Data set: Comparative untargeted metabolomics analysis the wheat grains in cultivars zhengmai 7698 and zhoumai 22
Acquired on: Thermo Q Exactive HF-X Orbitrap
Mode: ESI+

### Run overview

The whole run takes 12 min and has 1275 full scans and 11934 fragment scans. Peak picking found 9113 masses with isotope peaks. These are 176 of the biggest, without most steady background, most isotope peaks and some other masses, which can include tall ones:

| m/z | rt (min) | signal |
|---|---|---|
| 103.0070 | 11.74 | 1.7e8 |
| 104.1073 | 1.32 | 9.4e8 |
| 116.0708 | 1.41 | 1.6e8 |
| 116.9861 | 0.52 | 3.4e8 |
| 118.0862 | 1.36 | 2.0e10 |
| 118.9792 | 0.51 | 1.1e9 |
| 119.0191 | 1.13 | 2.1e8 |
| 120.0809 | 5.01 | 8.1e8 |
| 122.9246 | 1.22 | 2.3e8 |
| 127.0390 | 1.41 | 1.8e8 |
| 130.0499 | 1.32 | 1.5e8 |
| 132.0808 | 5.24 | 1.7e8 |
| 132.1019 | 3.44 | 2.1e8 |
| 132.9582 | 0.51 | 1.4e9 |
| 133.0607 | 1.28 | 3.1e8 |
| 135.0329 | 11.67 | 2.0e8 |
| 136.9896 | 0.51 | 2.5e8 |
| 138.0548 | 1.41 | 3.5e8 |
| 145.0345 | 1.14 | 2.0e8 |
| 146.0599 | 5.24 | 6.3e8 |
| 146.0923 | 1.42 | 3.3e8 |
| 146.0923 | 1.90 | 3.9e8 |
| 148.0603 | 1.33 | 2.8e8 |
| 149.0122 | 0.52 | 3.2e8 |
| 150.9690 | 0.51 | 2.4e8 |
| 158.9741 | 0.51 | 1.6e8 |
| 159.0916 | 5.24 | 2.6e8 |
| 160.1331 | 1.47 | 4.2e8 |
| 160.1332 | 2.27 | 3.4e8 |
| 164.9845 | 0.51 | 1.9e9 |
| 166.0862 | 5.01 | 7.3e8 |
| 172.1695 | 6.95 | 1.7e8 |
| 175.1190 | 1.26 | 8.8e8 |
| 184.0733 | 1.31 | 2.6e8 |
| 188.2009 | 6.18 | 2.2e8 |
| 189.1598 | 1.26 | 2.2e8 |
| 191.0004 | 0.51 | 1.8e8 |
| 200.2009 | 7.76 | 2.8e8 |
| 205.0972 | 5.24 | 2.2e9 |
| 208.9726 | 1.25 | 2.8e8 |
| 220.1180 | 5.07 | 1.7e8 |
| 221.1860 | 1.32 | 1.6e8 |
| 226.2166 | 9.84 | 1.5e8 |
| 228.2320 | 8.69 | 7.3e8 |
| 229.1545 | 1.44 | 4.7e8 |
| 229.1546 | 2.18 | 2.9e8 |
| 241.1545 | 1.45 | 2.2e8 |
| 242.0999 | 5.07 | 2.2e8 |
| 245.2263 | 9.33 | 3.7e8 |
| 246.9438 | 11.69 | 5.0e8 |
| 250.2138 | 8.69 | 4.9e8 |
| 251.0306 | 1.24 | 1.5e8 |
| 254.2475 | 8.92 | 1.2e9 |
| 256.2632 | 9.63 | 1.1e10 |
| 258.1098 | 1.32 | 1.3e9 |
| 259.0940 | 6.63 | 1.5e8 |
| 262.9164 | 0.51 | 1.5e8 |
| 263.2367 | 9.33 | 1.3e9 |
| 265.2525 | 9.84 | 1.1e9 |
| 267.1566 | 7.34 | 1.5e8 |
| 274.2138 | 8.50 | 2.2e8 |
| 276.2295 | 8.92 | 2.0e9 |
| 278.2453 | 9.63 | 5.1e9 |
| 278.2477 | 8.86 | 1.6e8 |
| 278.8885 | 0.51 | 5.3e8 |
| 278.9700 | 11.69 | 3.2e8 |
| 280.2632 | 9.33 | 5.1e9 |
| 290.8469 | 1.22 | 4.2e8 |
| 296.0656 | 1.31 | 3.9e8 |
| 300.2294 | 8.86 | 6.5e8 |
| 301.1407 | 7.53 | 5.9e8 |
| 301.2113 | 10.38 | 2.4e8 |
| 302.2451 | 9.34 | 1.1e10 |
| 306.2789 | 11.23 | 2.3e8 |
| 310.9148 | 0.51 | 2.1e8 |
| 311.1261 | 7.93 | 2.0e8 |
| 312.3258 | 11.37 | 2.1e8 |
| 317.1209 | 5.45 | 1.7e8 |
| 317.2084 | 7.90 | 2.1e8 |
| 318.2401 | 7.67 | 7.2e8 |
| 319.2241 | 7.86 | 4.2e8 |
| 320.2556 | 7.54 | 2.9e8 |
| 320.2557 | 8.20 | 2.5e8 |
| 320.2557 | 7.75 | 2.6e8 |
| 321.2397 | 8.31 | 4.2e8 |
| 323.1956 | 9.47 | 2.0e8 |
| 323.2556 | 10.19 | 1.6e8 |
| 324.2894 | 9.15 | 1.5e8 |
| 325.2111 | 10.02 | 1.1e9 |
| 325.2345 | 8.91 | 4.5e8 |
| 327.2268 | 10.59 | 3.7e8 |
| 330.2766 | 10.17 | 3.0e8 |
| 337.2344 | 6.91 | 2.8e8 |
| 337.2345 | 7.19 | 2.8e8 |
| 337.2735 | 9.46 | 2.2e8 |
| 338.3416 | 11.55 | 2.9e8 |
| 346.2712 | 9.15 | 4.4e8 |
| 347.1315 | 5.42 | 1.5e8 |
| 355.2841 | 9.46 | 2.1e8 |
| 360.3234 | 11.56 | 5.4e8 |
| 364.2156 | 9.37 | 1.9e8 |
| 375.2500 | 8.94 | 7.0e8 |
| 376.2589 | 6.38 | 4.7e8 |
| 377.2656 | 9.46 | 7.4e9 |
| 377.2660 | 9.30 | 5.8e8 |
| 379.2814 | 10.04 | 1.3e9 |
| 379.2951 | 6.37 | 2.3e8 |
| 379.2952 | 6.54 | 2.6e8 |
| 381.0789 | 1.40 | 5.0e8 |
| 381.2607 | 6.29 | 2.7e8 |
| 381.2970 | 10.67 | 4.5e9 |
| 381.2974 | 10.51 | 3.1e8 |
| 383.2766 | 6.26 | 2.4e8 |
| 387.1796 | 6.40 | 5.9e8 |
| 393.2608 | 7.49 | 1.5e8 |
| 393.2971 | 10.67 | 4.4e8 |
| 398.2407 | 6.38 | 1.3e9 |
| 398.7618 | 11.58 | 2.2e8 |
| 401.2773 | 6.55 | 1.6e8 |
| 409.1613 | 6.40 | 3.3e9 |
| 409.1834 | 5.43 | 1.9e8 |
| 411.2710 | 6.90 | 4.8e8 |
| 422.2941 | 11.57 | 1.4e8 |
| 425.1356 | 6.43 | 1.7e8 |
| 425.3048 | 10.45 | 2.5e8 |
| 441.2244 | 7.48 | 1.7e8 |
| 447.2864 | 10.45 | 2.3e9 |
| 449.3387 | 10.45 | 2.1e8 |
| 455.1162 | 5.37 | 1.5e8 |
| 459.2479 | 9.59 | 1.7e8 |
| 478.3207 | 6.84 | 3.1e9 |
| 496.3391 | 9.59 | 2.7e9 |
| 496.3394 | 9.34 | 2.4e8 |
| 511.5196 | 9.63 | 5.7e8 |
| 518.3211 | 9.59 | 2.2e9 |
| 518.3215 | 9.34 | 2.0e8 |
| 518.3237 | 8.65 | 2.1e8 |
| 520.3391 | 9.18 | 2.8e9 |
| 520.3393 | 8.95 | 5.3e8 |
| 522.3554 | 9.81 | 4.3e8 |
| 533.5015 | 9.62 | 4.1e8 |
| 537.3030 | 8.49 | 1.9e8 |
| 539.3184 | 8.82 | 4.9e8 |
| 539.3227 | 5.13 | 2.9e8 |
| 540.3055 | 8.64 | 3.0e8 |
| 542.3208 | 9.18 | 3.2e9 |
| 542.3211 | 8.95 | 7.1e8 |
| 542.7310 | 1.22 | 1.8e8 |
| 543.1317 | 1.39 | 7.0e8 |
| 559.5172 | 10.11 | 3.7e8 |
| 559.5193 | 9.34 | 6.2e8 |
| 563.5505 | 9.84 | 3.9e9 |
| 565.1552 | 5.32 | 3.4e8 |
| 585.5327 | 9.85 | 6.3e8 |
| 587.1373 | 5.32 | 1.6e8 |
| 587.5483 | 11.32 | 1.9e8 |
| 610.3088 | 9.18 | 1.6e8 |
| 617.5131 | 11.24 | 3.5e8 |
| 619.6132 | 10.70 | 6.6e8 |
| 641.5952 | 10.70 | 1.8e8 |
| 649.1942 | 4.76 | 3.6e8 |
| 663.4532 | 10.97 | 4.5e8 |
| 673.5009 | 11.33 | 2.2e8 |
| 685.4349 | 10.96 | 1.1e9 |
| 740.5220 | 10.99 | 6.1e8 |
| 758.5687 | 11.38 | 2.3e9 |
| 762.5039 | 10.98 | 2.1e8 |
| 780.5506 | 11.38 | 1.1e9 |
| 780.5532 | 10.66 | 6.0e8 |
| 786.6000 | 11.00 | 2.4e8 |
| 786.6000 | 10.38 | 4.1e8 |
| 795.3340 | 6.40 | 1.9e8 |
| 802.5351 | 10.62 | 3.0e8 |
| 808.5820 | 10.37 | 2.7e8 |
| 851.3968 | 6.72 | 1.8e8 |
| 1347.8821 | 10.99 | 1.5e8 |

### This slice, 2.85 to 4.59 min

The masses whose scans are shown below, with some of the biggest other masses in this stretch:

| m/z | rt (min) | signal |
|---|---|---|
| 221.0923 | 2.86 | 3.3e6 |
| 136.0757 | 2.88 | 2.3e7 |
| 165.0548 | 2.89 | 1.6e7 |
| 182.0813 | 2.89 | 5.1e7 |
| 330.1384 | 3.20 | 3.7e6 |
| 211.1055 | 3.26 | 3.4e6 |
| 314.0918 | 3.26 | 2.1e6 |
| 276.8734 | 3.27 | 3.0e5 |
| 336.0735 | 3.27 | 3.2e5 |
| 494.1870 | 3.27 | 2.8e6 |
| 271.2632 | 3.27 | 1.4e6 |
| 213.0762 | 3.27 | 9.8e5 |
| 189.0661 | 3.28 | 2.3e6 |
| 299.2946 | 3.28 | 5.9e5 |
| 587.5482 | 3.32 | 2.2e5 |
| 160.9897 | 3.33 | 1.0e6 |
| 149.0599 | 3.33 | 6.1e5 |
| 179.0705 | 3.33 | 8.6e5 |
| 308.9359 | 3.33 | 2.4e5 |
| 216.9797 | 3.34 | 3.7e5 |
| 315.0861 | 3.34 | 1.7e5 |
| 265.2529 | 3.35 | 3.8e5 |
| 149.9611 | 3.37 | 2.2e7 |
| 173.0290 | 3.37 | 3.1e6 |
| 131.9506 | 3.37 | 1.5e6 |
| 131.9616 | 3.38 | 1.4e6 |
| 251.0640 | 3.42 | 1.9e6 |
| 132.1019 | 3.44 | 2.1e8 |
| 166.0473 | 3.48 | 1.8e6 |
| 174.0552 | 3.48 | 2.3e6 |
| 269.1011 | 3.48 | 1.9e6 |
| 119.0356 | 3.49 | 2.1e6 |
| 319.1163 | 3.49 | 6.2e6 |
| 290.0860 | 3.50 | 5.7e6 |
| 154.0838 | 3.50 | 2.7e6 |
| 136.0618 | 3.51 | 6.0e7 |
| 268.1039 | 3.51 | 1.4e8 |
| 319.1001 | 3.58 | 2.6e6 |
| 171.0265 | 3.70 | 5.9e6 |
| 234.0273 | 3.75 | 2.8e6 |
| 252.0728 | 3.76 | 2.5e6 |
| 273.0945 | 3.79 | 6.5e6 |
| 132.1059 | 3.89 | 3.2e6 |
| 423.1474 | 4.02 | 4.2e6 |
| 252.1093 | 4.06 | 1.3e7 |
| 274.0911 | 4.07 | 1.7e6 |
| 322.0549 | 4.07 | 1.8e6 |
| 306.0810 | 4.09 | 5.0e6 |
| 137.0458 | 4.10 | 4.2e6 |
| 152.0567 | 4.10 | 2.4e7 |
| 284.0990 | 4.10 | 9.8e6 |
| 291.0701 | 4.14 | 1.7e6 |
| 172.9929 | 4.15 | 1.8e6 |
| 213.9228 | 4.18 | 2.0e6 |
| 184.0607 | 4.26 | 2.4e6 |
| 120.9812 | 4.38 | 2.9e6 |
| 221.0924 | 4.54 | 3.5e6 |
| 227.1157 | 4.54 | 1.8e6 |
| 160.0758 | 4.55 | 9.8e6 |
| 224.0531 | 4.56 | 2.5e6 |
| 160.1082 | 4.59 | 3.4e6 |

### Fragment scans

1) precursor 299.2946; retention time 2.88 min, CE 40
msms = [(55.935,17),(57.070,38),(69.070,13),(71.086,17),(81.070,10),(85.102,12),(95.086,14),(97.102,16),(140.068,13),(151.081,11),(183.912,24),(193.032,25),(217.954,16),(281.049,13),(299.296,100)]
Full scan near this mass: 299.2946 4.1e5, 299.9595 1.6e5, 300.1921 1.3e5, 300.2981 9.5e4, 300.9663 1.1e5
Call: Ion formula C19H39O2+; adduct and structure open. (p = 0.97). Class: Fatty Acyls.
Ranked candidates for C19H38O2 [M+H]+:
36% Methyl stearate, CCCCCCCCCCCCCCCCCC(=O)OC
13% pristanate, CC(C)CCCC(C)CCCC(C)CCCC(C)C(=O)O
10% FA 19:0, CCCCCCCCCCCCCCCCCCC(=O)O
41% none of these
Annotated peaks:
57.070 C4H9+
69.070 C5H9+
71.086 C5H11+
81.070 C6H9+
85.102 C6H13+
95.086 C7H11+
97.102 C7H13+
299.296 C19H39O2+ (precursor)

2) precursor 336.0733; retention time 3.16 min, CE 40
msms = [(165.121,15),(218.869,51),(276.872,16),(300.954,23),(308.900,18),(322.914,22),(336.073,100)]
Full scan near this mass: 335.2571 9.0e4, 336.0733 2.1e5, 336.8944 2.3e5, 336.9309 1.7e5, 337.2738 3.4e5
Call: Ion formula C11H15N5NaO4S+; adduct and structure open. This ion alone may not settle the call.

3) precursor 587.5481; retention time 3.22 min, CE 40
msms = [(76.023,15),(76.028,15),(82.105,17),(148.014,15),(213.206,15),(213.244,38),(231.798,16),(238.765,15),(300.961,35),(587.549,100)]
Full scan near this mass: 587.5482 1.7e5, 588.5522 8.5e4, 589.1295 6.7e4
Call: Ion formula C36H72N2NaO2+; adduct and structure open. This ion alone may not settle the call.

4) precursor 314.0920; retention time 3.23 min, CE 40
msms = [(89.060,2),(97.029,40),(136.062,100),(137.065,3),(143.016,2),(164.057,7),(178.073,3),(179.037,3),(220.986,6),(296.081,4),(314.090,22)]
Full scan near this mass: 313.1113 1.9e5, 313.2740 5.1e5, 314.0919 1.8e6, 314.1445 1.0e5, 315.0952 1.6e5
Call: 5'-Deoxy-5'-(methylsulfinyl)adenosine, C11H15N5O4S, [M+H]+, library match (level 2). SMILES CS(=O)CC1OC(n2cnc3c(N)ncnc32)C(O)C1O.
Annotated peaks:
97.029 C5H5O2+
143.016 C6H7O2S+ loss of C5H9N5O2
164.057 C6H6N5O+ loss of C5H10O3S
178.073 C7H8N5O+ loss of C4H8O3S
314.090 C11H16N5O4S+ (precursor)

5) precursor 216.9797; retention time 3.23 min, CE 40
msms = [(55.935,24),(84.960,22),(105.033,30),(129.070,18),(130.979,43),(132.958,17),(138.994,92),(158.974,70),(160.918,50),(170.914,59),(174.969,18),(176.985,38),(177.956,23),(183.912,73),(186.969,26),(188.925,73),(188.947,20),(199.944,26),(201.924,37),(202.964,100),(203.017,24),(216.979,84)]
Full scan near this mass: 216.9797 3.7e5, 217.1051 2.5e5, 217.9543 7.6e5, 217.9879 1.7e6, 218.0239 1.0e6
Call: Likely inorganic or metal-containing ion. (p = 0.80) The spectrum may be mixed.

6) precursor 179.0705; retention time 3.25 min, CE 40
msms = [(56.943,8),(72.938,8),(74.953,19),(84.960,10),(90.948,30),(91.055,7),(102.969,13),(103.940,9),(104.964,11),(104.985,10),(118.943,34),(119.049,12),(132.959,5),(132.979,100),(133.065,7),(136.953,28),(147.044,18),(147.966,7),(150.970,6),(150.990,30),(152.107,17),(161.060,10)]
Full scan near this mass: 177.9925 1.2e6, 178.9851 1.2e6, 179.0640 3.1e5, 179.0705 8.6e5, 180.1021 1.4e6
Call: Fragments with one fitting formula: 91.055 C7H7+. The spectrum may be mixed.

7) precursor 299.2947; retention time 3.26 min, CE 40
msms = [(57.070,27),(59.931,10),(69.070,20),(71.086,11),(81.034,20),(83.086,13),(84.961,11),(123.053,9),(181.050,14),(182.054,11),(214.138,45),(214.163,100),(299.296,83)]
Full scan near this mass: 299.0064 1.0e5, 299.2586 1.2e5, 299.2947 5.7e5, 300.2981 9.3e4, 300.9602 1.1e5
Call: Tentative composition C19H39O2+.

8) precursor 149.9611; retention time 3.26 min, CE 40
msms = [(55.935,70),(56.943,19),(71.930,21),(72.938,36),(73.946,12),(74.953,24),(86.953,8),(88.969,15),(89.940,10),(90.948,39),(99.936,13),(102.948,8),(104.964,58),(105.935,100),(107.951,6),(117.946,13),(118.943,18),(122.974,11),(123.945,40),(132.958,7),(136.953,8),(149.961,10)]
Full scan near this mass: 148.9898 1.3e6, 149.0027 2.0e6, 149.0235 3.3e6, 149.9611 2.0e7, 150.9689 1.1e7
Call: Likely inorganic or metal-containing ion. (p = 0.80)

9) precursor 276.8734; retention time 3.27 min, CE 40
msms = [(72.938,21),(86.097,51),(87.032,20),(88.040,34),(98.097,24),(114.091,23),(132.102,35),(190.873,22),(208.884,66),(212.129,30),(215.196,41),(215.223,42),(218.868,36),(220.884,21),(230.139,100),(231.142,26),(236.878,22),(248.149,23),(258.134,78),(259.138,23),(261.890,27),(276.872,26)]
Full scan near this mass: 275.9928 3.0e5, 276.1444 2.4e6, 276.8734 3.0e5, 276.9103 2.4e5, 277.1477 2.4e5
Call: Not annotated. The spectrum may be mixed.

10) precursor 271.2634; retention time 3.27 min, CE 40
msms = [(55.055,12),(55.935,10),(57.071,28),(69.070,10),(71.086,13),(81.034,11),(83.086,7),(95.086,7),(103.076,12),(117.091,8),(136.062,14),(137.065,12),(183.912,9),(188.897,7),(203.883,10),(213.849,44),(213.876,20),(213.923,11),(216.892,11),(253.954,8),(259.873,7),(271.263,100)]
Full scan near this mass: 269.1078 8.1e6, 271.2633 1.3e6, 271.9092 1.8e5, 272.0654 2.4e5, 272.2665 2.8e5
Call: C17H35O2+; most likely C17H34O2 as [M+H]+. No structure assigned.

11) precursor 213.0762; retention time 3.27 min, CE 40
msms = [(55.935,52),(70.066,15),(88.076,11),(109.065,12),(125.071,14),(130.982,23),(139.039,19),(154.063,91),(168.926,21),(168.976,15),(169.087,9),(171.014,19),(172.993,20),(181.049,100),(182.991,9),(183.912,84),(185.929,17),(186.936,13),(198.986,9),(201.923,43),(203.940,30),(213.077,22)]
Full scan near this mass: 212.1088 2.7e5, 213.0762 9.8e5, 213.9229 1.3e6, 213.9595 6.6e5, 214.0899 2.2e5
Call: Precursor loses CH4O to 181.049. Fragments with one fitting formula: 169.087 C9H13O3+, 139.039 C7H7O3+, 109.065 C7H9O+, 70.066 C4H8N+.

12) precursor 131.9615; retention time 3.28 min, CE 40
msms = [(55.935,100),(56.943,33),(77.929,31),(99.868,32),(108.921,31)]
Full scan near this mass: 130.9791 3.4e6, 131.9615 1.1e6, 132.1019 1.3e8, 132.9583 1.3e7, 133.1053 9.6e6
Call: Likely inorganic or metal-containing ion. (p = 0.65) The spectrum may be mixed.

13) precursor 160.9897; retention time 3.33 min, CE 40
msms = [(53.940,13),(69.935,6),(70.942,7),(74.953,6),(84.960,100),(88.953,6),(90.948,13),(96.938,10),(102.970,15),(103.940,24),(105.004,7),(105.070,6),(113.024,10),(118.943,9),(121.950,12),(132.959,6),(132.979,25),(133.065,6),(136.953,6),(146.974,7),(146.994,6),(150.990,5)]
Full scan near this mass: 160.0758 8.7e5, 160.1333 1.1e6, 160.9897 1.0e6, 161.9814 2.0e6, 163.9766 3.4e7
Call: Likely inorganic or metal-containing ion. (p = 0.80) The spectrum may be mixed.

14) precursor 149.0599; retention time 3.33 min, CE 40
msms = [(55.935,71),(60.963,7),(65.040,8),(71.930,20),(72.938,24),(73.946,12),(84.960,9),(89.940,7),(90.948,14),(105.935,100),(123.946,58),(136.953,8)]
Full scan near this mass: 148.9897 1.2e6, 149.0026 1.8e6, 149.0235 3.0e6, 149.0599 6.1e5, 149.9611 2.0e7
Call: Likely inorganic or metal-containing ion. (p = 0.80) The spectrum may be mixed.

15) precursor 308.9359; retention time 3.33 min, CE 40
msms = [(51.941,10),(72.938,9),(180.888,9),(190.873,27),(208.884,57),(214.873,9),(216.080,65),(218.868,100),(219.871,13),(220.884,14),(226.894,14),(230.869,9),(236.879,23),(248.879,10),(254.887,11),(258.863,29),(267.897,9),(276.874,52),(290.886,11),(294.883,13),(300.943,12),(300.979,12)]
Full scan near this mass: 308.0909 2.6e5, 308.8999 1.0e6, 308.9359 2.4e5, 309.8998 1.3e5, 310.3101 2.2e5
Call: Likely inorganic or metal-containing ion. (p = 0.80) The spectrum may be mixed.

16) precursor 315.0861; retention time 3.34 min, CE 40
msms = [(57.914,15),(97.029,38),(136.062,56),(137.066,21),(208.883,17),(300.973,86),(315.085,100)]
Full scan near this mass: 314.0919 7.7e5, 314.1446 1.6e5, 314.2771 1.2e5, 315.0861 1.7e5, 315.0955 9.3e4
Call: Fragments with one fitting formula: 136.062 C5H6N5+, 97.029 C5H5O2+.

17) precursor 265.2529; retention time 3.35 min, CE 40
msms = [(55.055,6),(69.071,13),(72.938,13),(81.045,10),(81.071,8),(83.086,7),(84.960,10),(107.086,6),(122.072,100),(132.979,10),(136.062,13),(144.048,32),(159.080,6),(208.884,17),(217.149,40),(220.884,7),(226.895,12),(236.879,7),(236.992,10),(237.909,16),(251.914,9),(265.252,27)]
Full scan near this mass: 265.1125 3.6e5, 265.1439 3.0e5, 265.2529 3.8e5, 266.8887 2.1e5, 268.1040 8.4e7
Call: Tentative composition C18H33O+. This ion alone may not settle the call. The spectrum may be mixed.

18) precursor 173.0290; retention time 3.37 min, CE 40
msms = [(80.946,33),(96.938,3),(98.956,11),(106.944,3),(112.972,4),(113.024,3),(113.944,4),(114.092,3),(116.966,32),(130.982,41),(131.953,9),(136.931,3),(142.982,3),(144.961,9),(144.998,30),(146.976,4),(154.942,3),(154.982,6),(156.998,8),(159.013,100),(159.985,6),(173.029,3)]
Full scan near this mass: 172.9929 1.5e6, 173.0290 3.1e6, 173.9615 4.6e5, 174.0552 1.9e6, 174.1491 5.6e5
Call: Probably not a sample metabolite as such: magnesium adduct ion, MgC4H6N4ONa+. (p = 0.83) The spectrum may be mixed.

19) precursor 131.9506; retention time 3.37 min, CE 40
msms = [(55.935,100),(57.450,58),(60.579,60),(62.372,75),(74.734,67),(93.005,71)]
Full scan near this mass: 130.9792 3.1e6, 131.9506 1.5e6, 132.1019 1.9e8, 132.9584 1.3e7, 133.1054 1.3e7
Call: Likely inorganic or metal-containing ion. This scan alone may not settle the call. (p = 0.78) The spectrum may be mixed.

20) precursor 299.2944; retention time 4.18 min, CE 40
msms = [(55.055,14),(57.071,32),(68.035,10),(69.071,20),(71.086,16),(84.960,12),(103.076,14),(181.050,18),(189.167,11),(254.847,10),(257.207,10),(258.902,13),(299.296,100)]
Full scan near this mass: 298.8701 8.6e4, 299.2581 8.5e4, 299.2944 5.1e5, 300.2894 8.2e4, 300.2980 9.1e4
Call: C19H39O2+; most likely C19H38O2 as [M+H]+. No structure assigned. (p = 0.91).
Ranked candidates for C19H38O2 [M+H]+:
22% Methyl stearate, CCCCCCCCCCCCCCCCCC(=O)OC
17% pristanate, CC(C)CCCC(C)CCCC(C)CCCC(C)C(=O)O
6% FA 19:0, CCCCCCCCCCCCCCCCCCC(=O)O
55% none of these
Annotated peaks:
55.055 C4H7+
57.071 C4H9+
69.071 C5H9+
71.086 C5H11+
103.076 C5H11O2+ loss of C14H28
299.296 C19H39O2+ (precursor)

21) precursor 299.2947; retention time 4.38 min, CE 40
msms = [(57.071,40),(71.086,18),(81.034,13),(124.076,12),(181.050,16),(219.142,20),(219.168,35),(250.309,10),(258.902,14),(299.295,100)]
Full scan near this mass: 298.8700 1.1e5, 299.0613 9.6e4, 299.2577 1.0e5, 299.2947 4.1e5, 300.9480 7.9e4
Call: Ion formula C19H39O2+; adduct and structure open.

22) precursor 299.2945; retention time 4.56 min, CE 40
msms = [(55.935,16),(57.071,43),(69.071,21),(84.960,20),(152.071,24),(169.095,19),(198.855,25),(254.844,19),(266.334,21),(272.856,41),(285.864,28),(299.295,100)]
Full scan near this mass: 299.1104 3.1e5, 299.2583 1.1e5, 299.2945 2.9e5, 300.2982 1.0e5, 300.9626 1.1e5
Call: C19H39O2+; most likely C19H38O2 as [M+H]+. No structure assigned. The spectrum may be mixed.

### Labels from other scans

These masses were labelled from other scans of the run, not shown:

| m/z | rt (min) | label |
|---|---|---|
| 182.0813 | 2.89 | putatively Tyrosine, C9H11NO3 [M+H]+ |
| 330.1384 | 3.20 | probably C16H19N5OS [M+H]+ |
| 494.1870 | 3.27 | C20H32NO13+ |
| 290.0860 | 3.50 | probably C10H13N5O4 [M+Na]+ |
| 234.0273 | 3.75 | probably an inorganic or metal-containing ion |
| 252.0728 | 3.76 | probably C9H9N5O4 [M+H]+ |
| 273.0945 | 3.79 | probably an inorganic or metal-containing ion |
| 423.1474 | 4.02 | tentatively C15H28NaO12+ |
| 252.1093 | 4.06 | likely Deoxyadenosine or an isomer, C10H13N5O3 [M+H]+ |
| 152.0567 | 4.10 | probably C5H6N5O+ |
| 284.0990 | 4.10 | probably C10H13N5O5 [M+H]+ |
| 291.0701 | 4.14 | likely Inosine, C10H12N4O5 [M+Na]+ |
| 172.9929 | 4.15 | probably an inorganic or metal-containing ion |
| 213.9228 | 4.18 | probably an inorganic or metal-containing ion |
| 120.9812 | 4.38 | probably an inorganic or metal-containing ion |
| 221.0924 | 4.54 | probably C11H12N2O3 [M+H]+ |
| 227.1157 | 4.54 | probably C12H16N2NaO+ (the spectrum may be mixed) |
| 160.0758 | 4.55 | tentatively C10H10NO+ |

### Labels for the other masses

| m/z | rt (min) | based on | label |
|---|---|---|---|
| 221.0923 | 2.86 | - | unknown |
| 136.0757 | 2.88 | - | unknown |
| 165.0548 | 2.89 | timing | probably [M+H-NH3]+ of the molecule that gives 182.0813 (putatively Tyrosine) |
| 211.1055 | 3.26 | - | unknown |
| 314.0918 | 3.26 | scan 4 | putatively 5'-Deoxy-5'-(methylsulfinyl)adenosine, C11H15N5O4S [M+H]+ |
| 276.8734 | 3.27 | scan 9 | unknown |
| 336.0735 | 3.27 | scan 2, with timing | probably [M+Na]+ of the molecule that gives 314.0918 (putatively 5'-Deoxy-5'-(methylsulfinyl)adenosine) |
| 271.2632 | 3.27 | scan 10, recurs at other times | probably C17H34O2 [M+H]+ (perhaps background, or a peak's tail) |
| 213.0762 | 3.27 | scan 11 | unknown |
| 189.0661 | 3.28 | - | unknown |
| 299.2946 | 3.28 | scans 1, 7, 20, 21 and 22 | probably C19H38O2 [M+H]+ |
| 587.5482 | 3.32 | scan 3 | probably C36H72N2NaO2+ |
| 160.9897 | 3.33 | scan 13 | probably an inorganic or metal-containing ion |
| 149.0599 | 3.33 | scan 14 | probably an inorganic or metal-containing ion |
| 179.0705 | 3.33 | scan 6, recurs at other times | unknown (perhaps background, or a peak's tail) |
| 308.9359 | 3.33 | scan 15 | probably an inorganic or metal-containing ion |
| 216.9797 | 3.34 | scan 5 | probably an inorganic or metal-containing ion |
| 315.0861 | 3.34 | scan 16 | unknown |
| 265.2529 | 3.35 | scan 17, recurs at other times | tentatively C18H33O+ (the spectrum may be mixed) (perhaps background, or a peak's tail) |
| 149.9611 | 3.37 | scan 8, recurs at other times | probably an inorganic or metal-containing ion (perhaps background, or a peak's tail) |
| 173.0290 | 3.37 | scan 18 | probably a magnesium adduct ion |
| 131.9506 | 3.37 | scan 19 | probably an inorganic or metal-containing ion |
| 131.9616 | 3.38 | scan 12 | probably an inorganic or metal-containing ion |
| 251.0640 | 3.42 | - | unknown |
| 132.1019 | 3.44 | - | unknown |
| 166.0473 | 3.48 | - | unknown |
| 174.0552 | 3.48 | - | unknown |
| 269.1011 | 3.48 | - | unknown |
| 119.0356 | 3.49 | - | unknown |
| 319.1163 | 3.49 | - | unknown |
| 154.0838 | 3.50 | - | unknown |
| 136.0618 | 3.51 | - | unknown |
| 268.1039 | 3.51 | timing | probably [M+H]+ of the molecule that gives 290.0860 (C10H13N5O4) |
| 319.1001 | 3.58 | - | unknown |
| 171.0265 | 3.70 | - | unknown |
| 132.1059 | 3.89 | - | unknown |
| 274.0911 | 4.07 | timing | probably [M+Na]+ of the molecule that gives 252.1093 (likely Deoxyadenosine or an isomer) |
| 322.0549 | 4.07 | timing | probably [M+K]+ of the molecule that gives 284.0990 (C10H13N5O5) |
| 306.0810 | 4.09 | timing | probably [M+Na]+ of the molecule that gives 284.0990 (C10H13N5O5) |
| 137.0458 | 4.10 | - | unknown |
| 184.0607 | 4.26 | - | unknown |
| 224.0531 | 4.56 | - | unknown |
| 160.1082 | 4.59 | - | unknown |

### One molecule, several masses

- At 2.89 min, 2 masses probably come from one molecule, putatively Tyrosine (C9H11NO3): 182.0813 [M+H]+ and 165.0548 [M+H-NH3]+.
- At 3.26 min, 2 masses probably come from one molecule, putatively 5'-Deoxy-5'-(methylsulfinyl)adenosine (C11H15N5O4S): 314.0918 [M+H]+ and 336.0735 [M+Na]+.
- At 3.50 min, 2 masses probably come from one molecule, C10H13N5O4: 290.0860 [M+Na]+ and 268.1039 [M+H]+.
- At 4.06 min, 2 masses probably come from one molecule, likely Deoxyadenosine or an isomer (C10H13N5O3): 252.1093 [M+H]+ and 274.0911 [M+Na]+.
- At 4.10 min, 3 masses probably come from one molecule, C10H13N5O5: 284.0990 [M+H]+, 306.0810 [M+Na]+ and 322.0549 [M+K]+.